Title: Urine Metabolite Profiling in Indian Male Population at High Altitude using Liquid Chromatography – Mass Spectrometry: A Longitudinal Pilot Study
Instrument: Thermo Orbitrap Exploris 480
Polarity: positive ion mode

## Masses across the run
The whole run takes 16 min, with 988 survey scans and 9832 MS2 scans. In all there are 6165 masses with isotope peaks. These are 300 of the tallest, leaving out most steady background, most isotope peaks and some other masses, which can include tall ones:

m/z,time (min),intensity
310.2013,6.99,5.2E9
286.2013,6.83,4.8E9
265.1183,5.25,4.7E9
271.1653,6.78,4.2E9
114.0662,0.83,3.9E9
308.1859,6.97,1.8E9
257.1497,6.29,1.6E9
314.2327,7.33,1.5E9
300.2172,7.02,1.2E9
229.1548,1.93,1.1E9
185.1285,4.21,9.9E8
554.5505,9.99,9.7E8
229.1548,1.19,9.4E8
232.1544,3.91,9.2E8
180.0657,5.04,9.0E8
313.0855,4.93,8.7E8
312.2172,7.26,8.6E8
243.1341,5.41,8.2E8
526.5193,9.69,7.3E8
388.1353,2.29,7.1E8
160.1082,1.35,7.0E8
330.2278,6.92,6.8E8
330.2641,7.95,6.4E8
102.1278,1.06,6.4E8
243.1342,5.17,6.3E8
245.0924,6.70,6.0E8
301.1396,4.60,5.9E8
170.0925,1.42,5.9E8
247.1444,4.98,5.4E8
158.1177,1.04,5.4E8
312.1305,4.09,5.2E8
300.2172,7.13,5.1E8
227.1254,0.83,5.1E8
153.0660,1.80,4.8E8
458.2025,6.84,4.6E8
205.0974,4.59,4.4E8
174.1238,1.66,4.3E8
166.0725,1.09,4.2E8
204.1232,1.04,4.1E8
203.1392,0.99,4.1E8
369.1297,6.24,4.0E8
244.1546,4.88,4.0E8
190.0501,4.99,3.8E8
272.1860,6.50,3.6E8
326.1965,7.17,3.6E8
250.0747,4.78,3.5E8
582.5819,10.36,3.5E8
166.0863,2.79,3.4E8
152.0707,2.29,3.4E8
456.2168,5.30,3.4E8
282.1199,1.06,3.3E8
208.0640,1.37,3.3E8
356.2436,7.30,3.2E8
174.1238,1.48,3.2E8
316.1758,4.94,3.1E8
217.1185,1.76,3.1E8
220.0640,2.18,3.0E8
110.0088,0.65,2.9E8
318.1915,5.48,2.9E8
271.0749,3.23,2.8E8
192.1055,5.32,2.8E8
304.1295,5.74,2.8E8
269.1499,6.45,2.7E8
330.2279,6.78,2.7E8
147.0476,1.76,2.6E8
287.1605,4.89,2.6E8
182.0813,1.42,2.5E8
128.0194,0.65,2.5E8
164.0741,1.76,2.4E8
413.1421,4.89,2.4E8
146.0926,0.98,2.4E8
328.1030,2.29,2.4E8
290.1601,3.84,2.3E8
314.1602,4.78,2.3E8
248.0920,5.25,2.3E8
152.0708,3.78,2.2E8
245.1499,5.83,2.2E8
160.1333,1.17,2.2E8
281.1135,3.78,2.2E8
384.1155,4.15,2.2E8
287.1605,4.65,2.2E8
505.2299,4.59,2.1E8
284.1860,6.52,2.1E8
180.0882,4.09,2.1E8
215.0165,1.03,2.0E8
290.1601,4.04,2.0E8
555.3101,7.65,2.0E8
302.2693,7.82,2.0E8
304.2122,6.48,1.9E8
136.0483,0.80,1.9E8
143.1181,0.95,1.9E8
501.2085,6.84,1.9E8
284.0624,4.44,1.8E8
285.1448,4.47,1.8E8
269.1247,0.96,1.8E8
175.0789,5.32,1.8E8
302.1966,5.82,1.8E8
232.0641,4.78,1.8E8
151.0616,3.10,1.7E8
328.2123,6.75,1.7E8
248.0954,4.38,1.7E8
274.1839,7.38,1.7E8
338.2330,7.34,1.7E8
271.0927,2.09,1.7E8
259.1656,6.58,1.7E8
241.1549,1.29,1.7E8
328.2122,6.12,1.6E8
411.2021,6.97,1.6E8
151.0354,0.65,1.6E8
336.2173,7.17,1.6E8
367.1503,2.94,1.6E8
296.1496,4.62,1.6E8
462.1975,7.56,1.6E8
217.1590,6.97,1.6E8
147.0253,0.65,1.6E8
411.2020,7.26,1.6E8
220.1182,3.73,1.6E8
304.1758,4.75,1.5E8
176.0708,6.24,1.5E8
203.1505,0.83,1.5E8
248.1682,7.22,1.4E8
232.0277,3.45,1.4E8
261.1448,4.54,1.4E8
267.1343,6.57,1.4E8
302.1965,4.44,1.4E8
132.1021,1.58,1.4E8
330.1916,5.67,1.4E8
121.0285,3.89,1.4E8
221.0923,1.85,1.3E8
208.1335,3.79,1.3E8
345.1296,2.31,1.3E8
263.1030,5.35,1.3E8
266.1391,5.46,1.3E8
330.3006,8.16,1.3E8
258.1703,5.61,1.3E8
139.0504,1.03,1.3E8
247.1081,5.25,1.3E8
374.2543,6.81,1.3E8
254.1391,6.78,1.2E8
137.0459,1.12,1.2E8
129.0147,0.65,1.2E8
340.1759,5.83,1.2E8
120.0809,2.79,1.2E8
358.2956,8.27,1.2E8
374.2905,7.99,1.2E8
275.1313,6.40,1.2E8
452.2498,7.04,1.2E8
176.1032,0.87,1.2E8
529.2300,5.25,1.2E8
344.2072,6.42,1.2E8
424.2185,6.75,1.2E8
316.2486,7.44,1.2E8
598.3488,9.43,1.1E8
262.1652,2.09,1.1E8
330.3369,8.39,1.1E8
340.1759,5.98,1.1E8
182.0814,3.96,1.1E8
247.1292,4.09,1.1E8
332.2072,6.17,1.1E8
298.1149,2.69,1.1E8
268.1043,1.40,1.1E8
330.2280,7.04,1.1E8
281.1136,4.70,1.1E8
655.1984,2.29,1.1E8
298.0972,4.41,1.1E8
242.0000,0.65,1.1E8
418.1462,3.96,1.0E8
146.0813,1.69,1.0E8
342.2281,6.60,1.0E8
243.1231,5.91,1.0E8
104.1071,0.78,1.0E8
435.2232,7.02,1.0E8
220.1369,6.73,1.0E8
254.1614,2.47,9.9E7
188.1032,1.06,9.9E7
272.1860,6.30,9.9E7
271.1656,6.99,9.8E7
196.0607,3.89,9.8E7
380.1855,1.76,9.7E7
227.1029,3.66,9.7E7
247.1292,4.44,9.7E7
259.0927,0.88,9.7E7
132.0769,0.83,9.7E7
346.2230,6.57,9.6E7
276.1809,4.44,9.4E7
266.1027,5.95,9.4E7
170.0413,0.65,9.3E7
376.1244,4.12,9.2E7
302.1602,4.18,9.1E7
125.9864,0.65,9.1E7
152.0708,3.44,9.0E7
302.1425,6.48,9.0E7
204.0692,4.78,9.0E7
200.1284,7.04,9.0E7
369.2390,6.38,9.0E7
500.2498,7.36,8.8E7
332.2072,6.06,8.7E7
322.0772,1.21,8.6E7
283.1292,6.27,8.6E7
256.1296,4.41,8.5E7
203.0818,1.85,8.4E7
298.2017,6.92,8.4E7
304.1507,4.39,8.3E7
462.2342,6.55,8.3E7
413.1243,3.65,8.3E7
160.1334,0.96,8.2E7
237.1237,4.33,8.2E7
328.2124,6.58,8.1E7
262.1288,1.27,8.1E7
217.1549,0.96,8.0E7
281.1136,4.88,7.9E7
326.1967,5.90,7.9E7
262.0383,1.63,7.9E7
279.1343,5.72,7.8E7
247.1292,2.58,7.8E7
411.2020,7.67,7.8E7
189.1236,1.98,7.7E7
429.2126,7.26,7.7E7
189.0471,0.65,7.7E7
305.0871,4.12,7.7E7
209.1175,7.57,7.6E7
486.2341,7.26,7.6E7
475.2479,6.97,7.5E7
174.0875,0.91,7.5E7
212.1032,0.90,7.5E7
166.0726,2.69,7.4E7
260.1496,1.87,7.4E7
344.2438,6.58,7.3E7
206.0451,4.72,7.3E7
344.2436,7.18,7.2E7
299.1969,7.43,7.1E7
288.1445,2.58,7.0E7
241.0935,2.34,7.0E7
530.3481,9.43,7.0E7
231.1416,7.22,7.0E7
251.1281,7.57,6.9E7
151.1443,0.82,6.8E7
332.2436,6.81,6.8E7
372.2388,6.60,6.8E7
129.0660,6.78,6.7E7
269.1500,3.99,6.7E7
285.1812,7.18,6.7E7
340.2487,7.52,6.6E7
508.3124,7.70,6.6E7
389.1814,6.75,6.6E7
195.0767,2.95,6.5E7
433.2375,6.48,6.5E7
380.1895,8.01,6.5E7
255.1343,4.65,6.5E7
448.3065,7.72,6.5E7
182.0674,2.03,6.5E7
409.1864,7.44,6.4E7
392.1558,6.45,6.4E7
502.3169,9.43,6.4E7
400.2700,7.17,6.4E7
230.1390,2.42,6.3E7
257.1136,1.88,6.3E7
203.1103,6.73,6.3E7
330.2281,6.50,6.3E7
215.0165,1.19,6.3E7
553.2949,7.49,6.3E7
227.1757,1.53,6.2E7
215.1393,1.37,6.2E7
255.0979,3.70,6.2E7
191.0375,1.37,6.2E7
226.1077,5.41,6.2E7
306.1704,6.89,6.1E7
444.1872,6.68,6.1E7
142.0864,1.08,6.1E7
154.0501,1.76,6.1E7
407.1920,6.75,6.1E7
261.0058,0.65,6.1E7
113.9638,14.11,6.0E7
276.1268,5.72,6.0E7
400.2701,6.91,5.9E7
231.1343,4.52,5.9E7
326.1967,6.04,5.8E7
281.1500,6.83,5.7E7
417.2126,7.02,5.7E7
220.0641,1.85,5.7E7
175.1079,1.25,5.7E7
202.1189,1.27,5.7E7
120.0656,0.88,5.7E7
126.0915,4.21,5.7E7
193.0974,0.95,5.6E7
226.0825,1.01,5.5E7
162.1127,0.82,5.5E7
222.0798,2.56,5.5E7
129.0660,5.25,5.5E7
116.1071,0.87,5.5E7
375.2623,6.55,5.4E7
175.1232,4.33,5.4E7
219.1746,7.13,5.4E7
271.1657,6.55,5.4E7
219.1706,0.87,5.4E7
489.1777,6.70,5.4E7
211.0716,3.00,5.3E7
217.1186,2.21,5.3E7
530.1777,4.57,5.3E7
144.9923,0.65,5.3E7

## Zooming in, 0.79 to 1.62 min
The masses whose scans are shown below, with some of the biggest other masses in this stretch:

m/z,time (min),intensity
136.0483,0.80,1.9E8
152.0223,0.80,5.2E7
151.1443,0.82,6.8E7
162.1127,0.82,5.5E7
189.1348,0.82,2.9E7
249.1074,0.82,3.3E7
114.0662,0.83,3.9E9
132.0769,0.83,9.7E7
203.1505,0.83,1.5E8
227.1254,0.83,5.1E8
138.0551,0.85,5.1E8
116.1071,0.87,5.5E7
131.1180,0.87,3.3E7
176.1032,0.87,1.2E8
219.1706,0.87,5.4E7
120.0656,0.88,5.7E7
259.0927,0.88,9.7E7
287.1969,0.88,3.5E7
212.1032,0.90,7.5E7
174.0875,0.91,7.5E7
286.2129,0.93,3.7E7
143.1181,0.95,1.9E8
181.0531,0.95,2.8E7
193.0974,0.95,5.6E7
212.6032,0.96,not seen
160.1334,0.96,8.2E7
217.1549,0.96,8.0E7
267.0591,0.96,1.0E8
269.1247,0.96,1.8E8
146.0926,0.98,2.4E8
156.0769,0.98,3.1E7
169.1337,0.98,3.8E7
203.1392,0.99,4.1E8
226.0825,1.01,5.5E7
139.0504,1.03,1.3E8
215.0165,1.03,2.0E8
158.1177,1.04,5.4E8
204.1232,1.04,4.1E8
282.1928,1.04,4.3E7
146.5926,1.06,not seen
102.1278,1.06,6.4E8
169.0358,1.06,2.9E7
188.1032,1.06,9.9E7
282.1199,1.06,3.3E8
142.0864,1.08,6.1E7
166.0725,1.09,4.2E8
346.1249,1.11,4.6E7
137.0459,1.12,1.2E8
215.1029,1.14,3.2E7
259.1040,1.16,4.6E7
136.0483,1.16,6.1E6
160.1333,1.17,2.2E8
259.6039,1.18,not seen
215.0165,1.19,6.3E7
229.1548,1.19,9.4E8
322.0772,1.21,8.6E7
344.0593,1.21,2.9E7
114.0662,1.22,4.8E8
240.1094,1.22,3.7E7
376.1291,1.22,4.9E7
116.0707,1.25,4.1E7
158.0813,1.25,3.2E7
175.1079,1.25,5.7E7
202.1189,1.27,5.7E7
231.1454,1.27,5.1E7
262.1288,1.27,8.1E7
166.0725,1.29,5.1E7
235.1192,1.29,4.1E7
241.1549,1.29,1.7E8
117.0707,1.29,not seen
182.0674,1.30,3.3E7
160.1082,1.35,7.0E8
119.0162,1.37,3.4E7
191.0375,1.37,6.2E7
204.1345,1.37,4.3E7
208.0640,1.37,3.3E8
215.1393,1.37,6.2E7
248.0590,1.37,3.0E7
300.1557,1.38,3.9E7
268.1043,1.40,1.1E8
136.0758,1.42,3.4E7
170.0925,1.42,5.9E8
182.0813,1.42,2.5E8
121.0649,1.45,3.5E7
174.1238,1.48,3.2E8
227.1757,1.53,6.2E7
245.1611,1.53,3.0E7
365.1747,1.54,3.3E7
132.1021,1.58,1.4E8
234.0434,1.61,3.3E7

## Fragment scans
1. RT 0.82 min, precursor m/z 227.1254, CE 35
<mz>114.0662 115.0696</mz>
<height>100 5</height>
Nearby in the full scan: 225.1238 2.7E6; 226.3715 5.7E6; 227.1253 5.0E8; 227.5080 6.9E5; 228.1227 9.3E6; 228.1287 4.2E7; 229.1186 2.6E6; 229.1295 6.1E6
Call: The ion is C8H15N6O2+.
Peaks:
  114.0662 C4H8N3O+

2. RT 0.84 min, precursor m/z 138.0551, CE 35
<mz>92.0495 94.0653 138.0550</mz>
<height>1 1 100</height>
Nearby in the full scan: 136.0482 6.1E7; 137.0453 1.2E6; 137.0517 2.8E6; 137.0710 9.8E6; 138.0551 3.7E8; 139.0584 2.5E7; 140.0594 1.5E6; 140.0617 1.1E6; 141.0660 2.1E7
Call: The ion is C7H8NO2+.
Peaks:
  138.0550 C7H8NO2+ precursor
  94.0653 C6H8N+
  92.0495 C6H6N+

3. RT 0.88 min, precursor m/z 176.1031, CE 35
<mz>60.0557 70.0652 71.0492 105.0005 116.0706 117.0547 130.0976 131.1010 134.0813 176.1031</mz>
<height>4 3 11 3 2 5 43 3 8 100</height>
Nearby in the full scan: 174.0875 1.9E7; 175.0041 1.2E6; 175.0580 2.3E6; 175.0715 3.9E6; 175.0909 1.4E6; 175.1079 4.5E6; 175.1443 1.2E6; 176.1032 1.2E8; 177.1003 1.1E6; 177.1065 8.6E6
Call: Tentatively 5-Guanidino-2-hydroxypentanoic acid, N=C(N)NCCCC(O)C(=O)O (C6H13N3O3, [M+H]+).
Peaks:
  176.1031 C6H14N3O3+ precursor
  134.0813 C5H12NO3+
  130.0976 C5H12N3O+
  117.0547 C5H9O3+
  71.0492 C4H7O+
  70.0652 C4H8N+
Ranked candidates for C6H13N3O3 [M+H]+:
  5-Guanidino-2-hydroxypentanoic acid, N=C(N)NCCCC(O)C(=O)O (60%)
  none of these (40%)

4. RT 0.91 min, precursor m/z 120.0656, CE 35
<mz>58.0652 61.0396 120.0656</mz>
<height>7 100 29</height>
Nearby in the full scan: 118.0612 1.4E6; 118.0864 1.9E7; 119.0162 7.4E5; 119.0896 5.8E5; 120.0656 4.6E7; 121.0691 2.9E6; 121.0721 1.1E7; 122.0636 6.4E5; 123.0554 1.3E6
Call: Tentative composition C4H10NO3+. Some main peaks are unassigned, so the spectrum may be mixed.

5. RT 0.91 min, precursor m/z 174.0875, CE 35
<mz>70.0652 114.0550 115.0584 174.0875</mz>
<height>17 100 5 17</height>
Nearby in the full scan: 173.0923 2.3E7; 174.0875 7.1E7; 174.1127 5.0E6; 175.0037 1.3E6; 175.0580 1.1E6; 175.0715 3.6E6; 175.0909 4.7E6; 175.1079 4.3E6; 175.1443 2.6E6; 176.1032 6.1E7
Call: Tentatively 2-oxoarginine, N=C(N)NCCCC(=O)C(=O)O (C6H11N3O3, [M+H]+). Class: Carboxylic acids and derivatives.
Peaks:
  174.0875 C6H12N3O3+ precursor
  114.0550 C5H8NO2+
  70.0652 C4H8N+
Ranked candidates for C6H11N3O3 [M+H]+:
  2-oxoarginine, N=C(N)NCCCC(=O)C(=O)O (69%)
  none of these (31%)

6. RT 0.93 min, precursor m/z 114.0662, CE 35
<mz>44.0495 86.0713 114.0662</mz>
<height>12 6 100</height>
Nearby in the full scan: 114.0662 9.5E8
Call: [M+H]+ of C4H7N3O, probably Creatinine, CN1CC(=O)NC1=N.
Peaks:
  114.0662 C4H8N3O+ precursor
  86.0713 C3H8N3+
  44.0495 C2H6N+
Ranked candidates for C4H7N3O [M+H]+:
  Creatinine, CN1CC(=O)NC1=N (85%)
  none of these (15%)

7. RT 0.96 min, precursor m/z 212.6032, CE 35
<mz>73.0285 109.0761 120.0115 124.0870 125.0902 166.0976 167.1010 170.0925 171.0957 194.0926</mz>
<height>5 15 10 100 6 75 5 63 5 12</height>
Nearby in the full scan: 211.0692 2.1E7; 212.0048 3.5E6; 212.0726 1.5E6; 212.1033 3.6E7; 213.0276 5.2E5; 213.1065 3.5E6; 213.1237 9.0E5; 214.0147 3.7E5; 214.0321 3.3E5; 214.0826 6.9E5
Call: Unassigned.

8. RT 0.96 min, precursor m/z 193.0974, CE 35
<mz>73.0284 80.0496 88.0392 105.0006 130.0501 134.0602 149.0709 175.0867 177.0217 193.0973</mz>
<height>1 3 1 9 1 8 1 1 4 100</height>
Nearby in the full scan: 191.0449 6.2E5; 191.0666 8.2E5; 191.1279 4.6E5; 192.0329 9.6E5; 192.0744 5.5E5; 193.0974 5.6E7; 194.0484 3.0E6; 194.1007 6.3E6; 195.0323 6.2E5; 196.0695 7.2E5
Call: The ion is C10H13N2O2+. Class: Pyridines and derivatives.
Peaks:
  193.0973 C10H13N2O2+ precursor
  175.0867 C10H11N2O+
  149.0709 C8H9N2O+
  134.0602 C8H8NO+
  88.0392 C3H6NO2+
  80.0496 C5H6N+
  73.0284 C3H5O2+

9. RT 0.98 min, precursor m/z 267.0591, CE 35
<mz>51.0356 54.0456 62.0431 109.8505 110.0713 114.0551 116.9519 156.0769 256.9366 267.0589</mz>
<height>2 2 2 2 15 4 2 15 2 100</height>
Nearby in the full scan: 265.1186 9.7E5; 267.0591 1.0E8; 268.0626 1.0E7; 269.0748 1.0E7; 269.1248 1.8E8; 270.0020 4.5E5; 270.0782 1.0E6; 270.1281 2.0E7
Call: Low-mass fragments fit 114.0551 C5H8NO2+.

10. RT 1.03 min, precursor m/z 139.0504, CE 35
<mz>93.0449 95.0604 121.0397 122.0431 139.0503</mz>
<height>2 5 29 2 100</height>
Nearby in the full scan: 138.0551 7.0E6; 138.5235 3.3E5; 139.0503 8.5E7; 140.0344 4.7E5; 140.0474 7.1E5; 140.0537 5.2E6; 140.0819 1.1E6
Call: [M+H]+ of C6H6N2O2, probably Urocanic acid, O=C(O)C=Cc1cnc[nH]1. Class: Azoles.
Peaks:
  139.0503 C6H7N2O2+ precursor
  121.0397 C6H5N2O+
  95.0604 C5H7N2+
  93.0449 C5H5N2+
Ranked candidates for C6H6N2O2 [M+H]+:
  Urocanic acid, O=C(O)C=Cc1cnc[nH]1 (80%)
  none of these (20%)

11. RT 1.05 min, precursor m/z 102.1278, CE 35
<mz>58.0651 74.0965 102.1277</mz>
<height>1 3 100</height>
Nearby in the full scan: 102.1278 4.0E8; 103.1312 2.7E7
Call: Ion C6H16N+, likely [M+H]+ of C6H15N; structure open. Class: Organonitrogen compounds.
Peaks:
  102.1277 C6H16N+ precursor
  74.0965 C4H12N+
  58.0651 C3H8N+
Ranked candidates for C6H15N [M+H]+:
  Triethylamine, CCN(CC)CC (45%)
  none of these (55%)

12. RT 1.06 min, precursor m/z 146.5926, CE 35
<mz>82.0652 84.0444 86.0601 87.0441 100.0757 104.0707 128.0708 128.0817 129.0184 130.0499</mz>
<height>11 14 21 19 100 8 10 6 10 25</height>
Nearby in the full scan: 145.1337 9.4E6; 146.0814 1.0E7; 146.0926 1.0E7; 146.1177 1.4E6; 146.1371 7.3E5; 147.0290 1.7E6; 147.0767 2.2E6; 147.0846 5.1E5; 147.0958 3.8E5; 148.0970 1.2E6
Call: No annotation.

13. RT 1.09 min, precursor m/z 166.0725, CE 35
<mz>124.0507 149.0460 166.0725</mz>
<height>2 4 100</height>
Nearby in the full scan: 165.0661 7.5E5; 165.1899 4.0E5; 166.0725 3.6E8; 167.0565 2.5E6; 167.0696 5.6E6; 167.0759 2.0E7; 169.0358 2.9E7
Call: Ion C6H8N5O+, likely [M+H]+ of C6H7N5O; structure open.
Peaks:
  166.0725 C6H8N5O+ precursor
  149.0460 C6H5N4O+
  124.0507 C5H6N3O+
Ranked candidates for C6H7N5O [M+H]+:
  7-MeG, Cn1cnc2nc(N)nc(O)c21 (36%)
  9-Methylguanine, Cn1cnc2c(O)nc(N)nc21 (12%)
  none of these (52%)

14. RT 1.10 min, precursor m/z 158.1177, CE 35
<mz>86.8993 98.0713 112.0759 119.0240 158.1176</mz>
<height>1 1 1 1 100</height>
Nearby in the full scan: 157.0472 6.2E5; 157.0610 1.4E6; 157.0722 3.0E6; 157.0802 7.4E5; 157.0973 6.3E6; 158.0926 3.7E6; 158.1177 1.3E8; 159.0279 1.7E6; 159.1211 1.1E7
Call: Tentative composition C8H16NO2+.

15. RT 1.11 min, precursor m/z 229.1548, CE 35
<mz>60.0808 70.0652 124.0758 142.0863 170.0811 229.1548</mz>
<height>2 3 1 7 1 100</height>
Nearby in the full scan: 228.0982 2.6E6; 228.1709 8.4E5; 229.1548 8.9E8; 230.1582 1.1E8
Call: [M]+ of C11H21N2O3, probably Tmap, CC(C(=O)N1CCCC1C(=O)[O-])[N+](C)(C)C. Class: Carboxylic acids and derivatives.
Peaks:
  229.1548 C11H21N2O3+ precursor
  170.0811 C8H12NO3+
  142.0863 C7H12NO2+
  124.0758 C7H10NO+
  70.0652 C4H8N+ pyrrolinium (proline/pyrrolidine immonium)
  60.0808 C3H10N+ protonated trimethylamine
Ranked candidates for C11H20N2O3 [M]+:
  Tmap, CC(C(=O)N1CCCC1C(=O)[O-])[N+](C)(C)C (70%)
  none of these (30%)

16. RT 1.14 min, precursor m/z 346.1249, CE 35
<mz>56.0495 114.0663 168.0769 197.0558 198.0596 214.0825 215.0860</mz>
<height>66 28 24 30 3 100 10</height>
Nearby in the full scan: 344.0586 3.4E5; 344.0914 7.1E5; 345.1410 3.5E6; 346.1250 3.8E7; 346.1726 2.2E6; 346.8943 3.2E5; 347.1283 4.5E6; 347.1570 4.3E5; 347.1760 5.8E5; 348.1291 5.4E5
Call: Tentatively 3-(3-amino-3-carboxypropyl)uridine, NC(CCn1c(=O)ccn(C2OC(CO)C(O)C2O)c1=O)C(=O)O (C13H19N3O8, [M+H]+).
Peaks:
  214.0825 C8H12N3O4+
  197.0558 C8H9N2O4+
  168.0769 C7H10N3O2+
  114.0663 C4H8N3O+
  56.0495 C3H6N+
Ranked candidates for C13H19N3O8 [M+H]+:
  3-(3-amino-3-carboxypropyl)uridine, NC(CCn1c(=O)ccn(C2OC(CO)C(O)C2O)c1=O)C(=O)O (65%)
  none of these (35%)

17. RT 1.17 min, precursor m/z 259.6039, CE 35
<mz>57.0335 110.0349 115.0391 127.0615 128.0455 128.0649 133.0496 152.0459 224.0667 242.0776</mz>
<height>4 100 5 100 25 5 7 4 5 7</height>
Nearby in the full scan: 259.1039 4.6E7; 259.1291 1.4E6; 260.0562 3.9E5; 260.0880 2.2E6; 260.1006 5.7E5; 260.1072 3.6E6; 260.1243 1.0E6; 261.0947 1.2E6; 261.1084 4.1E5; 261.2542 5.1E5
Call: Unassigned.

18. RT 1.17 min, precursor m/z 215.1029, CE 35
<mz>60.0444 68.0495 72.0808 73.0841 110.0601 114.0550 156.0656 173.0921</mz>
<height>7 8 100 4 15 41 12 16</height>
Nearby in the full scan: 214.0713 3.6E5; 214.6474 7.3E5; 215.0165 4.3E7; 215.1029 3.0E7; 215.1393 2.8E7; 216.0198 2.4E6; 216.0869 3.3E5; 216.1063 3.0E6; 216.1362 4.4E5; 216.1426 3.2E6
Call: Ion C9H15N2O4+, likely [M+H]+ of C9H14N2O4; structure open. Class: Carboxylic acids and derivatives. The spectrum may be mixed.
Peaks:
  173.0921 C7H13N2O3+
  156.0656 C7H10NO3+
  114.0550 C5H8NO2+
  110.0601 C6H8NO+
  72.0808 C4H10N+
  68.0495 C4H6N+
  60.0444 C2H6NO+

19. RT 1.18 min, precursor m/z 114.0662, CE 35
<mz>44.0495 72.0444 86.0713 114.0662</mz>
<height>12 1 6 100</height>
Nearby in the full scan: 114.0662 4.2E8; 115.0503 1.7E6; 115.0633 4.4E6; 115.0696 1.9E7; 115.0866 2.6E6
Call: Ion C4H8N3O+, likely [M+H]+ of C4H7N3O; structure open.
Peaks:
  114.0662 C4H8N3O+ precursor
  86.0713 C3H8N3+
  72.0444 C3H6NO+
  44.0495 C2H6N+
Ranked candidates for C4H7N3O [M+H]+:
  Creatinine, CN1CC(=O)NC1=N (18%)
  none of these (82%)

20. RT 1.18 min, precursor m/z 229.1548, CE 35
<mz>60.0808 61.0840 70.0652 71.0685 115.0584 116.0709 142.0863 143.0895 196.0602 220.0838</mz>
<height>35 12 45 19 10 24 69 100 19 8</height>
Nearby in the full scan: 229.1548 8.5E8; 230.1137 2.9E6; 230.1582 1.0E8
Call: The ion is C11H21N2O3+. Class: Carboxylic acids and derivatives.
Peaks:
  142.0863 C7H12NO2+
  116.0709 C5H10NO2+
  70.0652 C4H8N+
  60.0808 C3H10N+

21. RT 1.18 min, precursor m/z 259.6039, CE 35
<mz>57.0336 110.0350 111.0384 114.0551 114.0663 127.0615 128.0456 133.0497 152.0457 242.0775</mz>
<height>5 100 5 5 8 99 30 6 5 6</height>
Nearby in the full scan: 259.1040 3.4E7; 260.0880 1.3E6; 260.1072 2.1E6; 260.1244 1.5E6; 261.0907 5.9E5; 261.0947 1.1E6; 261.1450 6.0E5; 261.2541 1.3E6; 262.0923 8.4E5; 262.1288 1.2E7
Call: Not annotated.

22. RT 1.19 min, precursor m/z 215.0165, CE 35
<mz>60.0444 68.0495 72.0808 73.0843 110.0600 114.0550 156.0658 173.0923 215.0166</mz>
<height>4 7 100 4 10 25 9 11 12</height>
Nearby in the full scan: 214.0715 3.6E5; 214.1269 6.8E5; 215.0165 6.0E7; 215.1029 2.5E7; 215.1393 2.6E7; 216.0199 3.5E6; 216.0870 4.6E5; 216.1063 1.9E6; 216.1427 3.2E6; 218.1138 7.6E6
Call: Tentative composition C6H8NaO7+. A better scan would help confirm this. Some main peaks are unassigned, so the spectrum may be mixed.

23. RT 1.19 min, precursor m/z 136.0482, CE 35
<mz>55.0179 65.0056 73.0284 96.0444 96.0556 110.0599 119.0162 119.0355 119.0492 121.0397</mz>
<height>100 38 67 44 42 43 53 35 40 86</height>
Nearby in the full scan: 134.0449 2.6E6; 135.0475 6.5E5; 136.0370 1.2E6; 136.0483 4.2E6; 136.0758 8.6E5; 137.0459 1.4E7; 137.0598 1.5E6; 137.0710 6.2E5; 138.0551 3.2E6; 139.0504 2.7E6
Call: The ion is C4H7N3NaO+. This ion alone may not settle the call. Some main peaks are unassigned, so the spectrum may be mixed.

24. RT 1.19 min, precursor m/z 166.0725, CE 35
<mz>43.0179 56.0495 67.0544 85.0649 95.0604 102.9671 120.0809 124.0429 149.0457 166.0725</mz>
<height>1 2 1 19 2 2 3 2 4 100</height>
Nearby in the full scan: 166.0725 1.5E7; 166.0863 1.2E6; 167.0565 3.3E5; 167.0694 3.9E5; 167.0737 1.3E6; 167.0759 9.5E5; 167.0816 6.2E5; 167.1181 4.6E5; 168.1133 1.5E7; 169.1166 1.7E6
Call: Ion C6H8N5O+, likely [M+H]+ of C6H7N5O; structure open.

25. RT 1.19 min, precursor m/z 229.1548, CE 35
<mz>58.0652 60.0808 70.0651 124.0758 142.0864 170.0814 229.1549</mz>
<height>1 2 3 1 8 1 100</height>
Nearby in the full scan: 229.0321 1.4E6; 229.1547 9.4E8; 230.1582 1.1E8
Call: [M]+ of C11H21N2O3, probably Tmap, CC(C(=O)N1CCCC1C(=O)[O-])[N+](C)(C)C. Class: Carboxylic acids and derivatives.
Peaks:
  229.1549 C11H21N2O3+ precursor
  170.0814 C8H12NO3+
  142.0864 C7H12NO2+
  124.0758 C7H10NO+
  70.0651 C4H8N+ pyrrolinium (proline/pyrrolidine immonium)
  60.0808 C3H10N+ protonated trimethylamine
  58.0652 C3H8N+
Ranked candidates for C11H20N2O3 [M]+:
  Tmap, CC(C(=O)N1CCCC1C(=O)[O-])[N+](C)(C)C (71%)
  none of these (29%)

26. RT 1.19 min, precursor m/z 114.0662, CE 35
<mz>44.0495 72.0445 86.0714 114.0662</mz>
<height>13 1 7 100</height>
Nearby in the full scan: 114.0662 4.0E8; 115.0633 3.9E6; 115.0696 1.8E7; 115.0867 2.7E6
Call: Ion C4H8N3O+, likely [M+H]+ of C4H7N3O; structure open.
Peaks:
  114.0662 C4H8N3O+ precursor
  86.0714 C3H8N3+
  72.0445 C3H6NO+
  44.0495 C2H6N+
Ranked candidates for C4H7N3O [M+H]+:
  Creatinine, CN1CC(=O)NC1=N (18%)
  none of these (82%)

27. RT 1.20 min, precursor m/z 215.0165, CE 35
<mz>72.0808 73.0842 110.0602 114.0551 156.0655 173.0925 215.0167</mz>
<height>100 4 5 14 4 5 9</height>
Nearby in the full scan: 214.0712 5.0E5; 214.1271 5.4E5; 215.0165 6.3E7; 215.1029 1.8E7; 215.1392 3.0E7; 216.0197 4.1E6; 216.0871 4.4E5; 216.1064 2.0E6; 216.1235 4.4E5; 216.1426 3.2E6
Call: Tentative composition C6H8NaO7+. A better scan would help confirm this. Some main peaks are unassigned, so the spectrum may be mixed.

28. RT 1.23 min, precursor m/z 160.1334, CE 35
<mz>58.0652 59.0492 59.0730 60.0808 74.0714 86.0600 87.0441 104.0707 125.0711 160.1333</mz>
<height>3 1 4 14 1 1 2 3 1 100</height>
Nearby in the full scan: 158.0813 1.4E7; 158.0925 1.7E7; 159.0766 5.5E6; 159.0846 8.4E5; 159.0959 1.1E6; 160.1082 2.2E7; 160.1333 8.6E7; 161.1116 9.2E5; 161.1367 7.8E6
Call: The ion is C8H18NO2+.
Peaks:
  160.1333 C8H18NO2+ precursor
  104.0707 C4H10NO2+
  87.0441 C4H7O2+
  86.0600 C4H8NO+
  60.0808 C3H10N+
  59.0492 C3H7O+
  58.0652 C3H8N+

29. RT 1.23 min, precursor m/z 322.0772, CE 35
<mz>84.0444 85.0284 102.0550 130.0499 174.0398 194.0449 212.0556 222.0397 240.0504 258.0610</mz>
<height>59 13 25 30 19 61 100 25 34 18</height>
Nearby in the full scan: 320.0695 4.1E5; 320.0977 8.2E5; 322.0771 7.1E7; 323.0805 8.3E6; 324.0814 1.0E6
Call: Ion C11H16NO10+, likely [M+H]+ of C11H15NO10; structure open. Class: Carboxylic acids and derivatives.
Peaks:
  258.0610 C10H12NO7+
  240.0504 C10H10NO6+
  222.0397 C10H8NO5+
  212.0556 C9H10NO5+
  194.0449 C9H8NO4+
  174.0398 C6H8NO5+
  130.0499 C5H8NO3+
  102.0550 C4H8NO2+
  85.0284 C4H5O2+
  84.0444 C4H6NO+

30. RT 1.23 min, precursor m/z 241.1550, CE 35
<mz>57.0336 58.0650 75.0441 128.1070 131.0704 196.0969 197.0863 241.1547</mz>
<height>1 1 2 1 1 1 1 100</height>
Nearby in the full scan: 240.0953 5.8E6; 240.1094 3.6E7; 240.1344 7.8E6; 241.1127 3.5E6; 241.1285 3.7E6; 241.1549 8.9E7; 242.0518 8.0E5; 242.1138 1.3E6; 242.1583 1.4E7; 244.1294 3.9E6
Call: The ion is C12H21N2O3+.
Peaks:
  241.1547 C12H21N2O3+ precursor
  196.0969 C10H14NO3+
  131.0704 C6H11O3+
  128.1070 C7H14NO+
  75.0441 C3H7O2+
  58.0650 C3H8N+
  57.0336 C3H5O+

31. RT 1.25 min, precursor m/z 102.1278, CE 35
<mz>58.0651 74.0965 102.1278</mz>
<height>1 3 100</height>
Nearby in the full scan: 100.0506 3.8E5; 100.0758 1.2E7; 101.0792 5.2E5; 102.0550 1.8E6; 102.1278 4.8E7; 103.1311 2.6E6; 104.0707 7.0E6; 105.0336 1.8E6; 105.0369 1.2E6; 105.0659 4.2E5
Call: Ion C6H16N+, likely [M+H]+ of C6H15N; structure open. Class: Organonitrogen compounds.
Peaks:
  102.1278 C6H16N+ precursor
  74.0965 C4H12N+
  58.0651 C3H8N+
Ranked candidates for C6H15N [M+H]+:
  Triethylamine, CCN(CC)CC (45%)
  none of these (55%)

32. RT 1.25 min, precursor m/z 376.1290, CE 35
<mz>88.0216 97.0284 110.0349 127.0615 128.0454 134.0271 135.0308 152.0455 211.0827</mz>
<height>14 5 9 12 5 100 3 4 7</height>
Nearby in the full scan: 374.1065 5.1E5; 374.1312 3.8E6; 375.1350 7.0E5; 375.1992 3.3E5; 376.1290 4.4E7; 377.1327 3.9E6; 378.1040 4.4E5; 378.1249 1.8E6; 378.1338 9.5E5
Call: [M+H]+ of C13H21N5O6S, probably NC(=O)c1ncn(C2OC(CSCCC(N)C(=O)O)C(O)C2O)c1N. Class: 5'-deoxyribonucleosides.
Peaks:
  211.0827 C8H11N4O3+
  134.0271 C4H8NO2S+
  128.0454 C4H6N3O2+
  127.0615 C4H7N4O+
  110.0349 C4H4N3O+
  97.0284 C5H5O2+
  88.0216 C3H6NS+
Ranked candidates for C13H21N5O6S [M+H]+:
  NC(=O)c1ncn(C2OC(CSCCC(N)C(=O)O)C(O)C2O)c1N (77%)
  none of these (23%)

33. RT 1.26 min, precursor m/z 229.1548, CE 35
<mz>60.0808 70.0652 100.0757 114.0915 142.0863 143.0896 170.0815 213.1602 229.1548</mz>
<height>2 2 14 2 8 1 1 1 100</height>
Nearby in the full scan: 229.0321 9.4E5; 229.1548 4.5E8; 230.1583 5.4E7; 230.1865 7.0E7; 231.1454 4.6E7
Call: The ion is C11H21N2O3+.
Peaks:
  229.1548 C11H21N2O3+ precursor
  170.0815 C8H12NO3+
  142.0863 C7H12NO2+
  114.0915 C6H12NO+
  100.0757 C5H10NO+
  70.0652 C4H8N+
  60.0808 C3H10N+
Ranked candidates:
  Tmap, CC(C(=O)N1CCCC1C(=O)[O-])[N+](C)(C)C as [M]+ (23%)
  C[N+](C)(C)CCC(=O)N1CCCC1C(=O)O as [M]+ (in silico) (3%)
  none of these (74%)

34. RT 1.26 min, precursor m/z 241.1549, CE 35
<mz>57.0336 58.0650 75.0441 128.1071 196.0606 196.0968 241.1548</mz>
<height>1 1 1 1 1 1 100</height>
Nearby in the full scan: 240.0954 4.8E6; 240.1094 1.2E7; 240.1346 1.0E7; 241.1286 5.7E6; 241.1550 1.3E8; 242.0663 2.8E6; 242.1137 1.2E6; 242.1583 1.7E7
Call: Tentative composition C12H21N2O3+.
Peaks:
  241.1548 C12H21N2O3+ precursor
  196.0968 C10H14NO3+
  128.1071 C7H14NO+
  75.0441 C3H7O2+
  58.0650 C3H8N+
  57.0336 C3H5O+

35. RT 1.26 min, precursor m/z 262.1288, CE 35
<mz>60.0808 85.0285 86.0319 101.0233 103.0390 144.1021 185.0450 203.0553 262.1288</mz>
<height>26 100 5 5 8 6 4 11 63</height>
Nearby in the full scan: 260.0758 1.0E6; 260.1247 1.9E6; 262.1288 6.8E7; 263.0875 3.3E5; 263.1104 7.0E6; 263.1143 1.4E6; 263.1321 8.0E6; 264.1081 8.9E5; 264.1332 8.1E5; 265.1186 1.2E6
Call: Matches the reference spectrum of CAR 4:1;O2: C11H19NO6, ion [M+H]+. Class: acylcarnitine.
Peaks:
  262.1288 C11H20NO6+ precursor
  203.0553 C8H11O6+
  185.0450 C8H9O5+
  144.1021 C7H14NO2+
  103.0390 C4H7O3+
  101.0233 C4H5O3+
  85.0285 C4H5O2+
  60.0808 C3H10N+

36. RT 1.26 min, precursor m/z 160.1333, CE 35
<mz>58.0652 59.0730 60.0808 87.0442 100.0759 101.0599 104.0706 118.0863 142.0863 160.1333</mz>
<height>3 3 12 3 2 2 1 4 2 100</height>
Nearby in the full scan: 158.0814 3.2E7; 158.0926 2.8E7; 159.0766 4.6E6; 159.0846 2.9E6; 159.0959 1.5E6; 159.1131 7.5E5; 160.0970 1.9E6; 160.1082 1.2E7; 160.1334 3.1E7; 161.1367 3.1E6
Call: The ion is C8H18NO2+.
Peaks:
  160.1333 C8H18NO2+ precursor
  118.0863 C5H12NO2+
  104.0706 C4H10NO2+
  101.0599 C5H9O2+
  100.0759 C5H10NO+
  87.0442 C4H7O2+
  60.0808 C3H10N+
  58.0652 C3H8N+

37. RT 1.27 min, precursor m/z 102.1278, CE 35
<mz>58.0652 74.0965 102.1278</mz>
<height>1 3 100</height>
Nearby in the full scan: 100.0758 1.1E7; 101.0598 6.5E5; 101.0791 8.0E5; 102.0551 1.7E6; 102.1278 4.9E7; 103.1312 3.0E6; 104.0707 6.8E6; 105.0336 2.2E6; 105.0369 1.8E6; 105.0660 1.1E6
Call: Ion C6H16N+, likely [M+H]+ of C6H15N; structure open. Class: Organonitrogen compounds.
Peaks:
  102.1278 C6H16N+ precursor
  74.0965 C4H12N+
  58.0652 C3H8N+
Ranked candidates for C6H15N [M+H]+:
  Triethylamine, CCN(CC)CC (45%)
  none of these (55%)

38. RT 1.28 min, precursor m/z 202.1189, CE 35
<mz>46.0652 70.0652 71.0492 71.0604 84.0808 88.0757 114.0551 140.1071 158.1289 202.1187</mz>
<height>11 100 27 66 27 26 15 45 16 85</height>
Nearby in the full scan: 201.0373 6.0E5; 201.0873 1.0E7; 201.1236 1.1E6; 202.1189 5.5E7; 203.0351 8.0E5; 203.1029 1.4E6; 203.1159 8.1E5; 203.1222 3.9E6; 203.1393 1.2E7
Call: Tentatively 2-Oxo-5-(3,3-dimethylguanidine-1-yl)pentanoic acid, CN(C)C(N)=NCCCC(=O)C(=O)O (C8H15N3O3, [M+H]+). Class: Carboxylic acids and derivatives.
Peaks:
  202.1187 C8H16N3O3+ precursor
  158.1289 C7H16N3O+
  114.0551 C5H8NO2+
  88.0757 C4H10NO+
  84.0808 C5H10N+
  71.0604 C3H7N2+
  71.0492 C4H7O+
  70.0652 C4H8N+
  46.0652 C2H8N+
Ranked candidates for C8H15N3O3 [M+H]+:
  2-Oxo-5-(3,3-dimethylguanidine-1-yl)pentanoic acid, CN(C)C(N)=NCCCC(=O)C(=O)O (58%)
  5-(3,3'-dimethylguanidino)-2-oxopentanoate, CN=C(NC)NCCCC(=O)C(=O)O (33%)
  none of these (9%)

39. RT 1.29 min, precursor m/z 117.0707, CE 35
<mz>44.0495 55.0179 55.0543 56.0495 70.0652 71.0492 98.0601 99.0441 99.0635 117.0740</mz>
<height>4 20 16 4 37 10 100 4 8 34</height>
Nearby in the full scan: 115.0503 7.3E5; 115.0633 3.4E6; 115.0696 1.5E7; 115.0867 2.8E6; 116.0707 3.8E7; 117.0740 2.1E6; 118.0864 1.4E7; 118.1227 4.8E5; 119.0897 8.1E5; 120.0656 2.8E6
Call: No confident match or formula.

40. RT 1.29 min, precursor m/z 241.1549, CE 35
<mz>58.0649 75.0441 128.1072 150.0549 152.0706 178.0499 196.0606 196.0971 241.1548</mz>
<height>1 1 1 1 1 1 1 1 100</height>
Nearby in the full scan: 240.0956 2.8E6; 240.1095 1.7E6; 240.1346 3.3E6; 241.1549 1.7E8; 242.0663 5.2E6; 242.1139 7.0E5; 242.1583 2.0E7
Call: Ion C12H21N2O3+, likely [M+H]+ of C12H20N2O3; structure open. A better scan would help confirm this.
Peaks:
  241.1548 C12H21N2O3+ precursor
  196.0971 C10H14NO3+
  152.0706 C8H10NO2+
  128.1072 C7H14NO+
  75.0441 C3H7O2+
  58.0649 C3H8N+

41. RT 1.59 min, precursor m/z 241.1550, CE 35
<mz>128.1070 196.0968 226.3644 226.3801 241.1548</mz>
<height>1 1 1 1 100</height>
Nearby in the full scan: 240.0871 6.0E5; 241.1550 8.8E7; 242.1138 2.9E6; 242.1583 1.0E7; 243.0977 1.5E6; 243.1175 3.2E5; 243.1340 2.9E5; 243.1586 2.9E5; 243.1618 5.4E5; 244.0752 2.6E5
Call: The ion is C12H21N2O3+. A better scan would help confirm this.

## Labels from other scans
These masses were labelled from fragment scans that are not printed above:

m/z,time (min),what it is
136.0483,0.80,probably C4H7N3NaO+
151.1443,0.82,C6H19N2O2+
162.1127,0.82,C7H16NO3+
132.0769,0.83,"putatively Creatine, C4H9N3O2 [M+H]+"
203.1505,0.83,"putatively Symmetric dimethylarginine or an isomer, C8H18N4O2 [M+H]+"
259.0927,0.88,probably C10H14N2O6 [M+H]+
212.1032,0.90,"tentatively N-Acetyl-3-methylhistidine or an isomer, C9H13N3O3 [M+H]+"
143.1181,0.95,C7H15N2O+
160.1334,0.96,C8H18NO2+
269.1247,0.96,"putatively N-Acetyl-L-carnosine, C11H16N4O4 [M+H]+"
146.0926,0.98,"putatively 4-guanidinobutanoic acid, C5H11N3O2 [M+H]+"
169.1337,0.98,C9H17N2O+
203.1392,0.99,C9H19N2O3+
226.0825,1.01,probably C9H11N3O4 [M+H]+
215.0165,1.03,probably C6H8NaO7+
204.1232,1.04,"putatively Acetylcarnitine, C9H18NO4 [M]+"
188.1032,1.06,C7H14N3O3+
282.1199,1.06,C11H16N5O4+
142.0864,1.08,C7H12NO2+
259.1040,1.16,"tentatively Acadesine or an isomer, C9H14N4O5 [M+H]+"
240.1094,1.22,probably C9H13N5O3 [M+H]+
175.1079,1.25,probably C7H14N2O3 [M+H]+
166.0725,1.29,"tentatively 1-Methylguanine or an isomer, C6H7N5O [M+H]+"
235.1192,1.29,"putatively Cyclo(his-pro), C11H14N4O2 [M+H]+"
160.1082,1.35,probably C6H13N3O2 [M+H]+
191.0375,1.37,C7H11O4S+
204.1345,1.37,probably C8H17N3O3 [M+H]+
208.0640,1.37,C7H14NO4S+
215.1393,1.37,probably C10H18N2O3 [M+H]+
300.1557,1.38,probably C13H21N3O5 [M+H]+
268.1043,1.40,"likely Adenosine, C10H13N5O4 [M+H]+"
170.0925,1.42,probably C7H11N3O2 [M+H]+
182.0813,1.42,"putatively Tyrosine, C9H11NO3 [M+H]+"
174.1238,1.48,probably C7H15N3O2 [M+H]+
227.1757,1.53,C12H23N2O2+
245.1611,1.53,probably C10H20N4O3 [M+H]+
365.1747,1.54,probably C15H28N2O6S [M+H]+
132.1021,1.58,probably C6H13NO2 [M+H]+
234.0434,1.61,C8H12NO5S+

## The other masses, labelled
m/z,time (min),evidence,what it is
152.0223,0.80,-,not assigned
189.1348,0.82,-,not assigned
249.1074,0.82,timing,probably [2M+Na]+ of the molecule that gives 114.0662 (likely Creatinine)
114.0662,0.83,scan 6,"likely Creatinine, C4H7N3O [M+H]+"
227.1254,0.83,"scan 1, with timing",probably [2M+H]+ of the molecule that gives 114.0662 (likely Creatinine)
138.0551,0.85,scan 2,C7H8NO2+
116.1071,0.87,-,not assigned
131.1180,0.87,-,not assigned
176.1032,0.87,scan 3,"tentatively 5-Guanidino-2-hydroxypentanoic acid, C6H13N3O3 [M+H]+"
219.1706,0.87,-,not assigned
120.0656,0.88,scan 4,tentatively C4H10NO3+ (the spectrum may be mixed)
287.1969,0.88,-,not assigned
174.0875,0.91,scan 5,"tentatively 2-oxoarginine, C6H11N3O3 [M+H]+"
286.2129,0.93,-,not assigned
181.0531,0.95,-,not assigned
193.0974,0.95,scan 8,C10H13N2O2+
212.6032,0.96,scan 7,not assigned
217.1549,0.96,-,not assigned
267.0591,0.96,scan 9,not assigned
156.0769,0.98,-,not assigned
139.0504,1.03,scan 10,"likely Urocanic acid, C6H6N2O2 [M+H]+"
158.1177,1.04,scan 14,tentatively C8H16NO2+
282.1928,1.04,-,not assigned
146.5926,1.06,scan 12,not assigned
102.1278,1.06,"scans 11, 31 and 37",probably C6H15N [M+H]+
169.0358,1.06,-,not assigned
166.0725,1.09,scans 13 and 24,probably C6H7N5O [M+H]+
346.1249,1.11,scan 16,"tentatively 3-(3-amino-3-carboxypropyl)uridine, C13H19N3O8 [M+H]+"
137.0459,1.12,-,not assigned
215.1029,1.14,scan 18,probably C9H14N2O4 [M+H]+ (the spectrum may be mixed)
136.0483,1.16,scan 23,probably C4H7N3NaO+ (the spectrum may be mixed)
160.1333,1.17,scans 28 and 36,C8H18NO2+
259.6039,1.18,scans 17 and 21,not assigned
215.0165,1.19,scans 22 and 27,tentatively C6H8NaO7+ (the spectrum may be mixed)
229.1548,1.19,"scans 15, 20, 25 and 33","likely Tmap, C11H21N2O3 [M]+"
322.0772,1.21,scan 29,probably C11H15NO10 [M+H]+
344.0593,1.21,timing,probably [M+Na]+ of the molecule that gives 322.0772 (C11H15NO10)
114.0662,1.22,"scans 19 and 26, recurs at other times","probably C4H7N3O [M+H]+ (perhaps background, or a peak's tail)"
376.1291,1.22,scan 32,"likely NC(=O)c1ncn(C2OC(CSCCC(N)C(=O)O)C(O)C2O)c1N, C13H21N5O6S [M+H]+"
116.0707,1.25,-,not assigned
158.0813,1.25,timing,probably [M+H-NH3]+ of the molecule that gives 175.1079 (C7H14N2O3)
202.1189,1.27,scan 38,"tentatively 2-Oxo-5-(3,3-dimethylguanidine-1-yl)pentanoic acid, C8H15N3O3 [M+H]+"
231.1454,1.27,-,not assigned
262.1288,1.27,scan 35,"putatively CAR 4:1;O2, C11H19NO6 [M+H]+"
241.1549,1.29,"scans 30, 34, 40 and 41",probably C12H20N2O3 [M+H]+
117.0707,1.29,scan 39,not assigned
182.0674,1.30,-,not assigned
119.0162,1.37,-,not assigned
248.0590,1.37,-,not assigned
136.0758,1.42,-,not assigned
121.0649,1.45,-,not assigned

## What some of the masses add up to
- At 0.83 min, 3 masses probably come from one molecule, likely Creatinine (C4H7N3O): 114.0662 [M+H]+, 227.1254 [2M+H]+ and 249.1074 [2M+Na]+.
- At 1.21 min, 2 masses probably come from one molecule, C11H15NO10: 322.0772 [M+H]+ and 344.0593 [M+Na]+.
- At 1.25 min, 2 masses probably come from one molecule, C7H14N2O3: 175.1079 [M+H]+ and 158.0813 [M+H-NH3]+.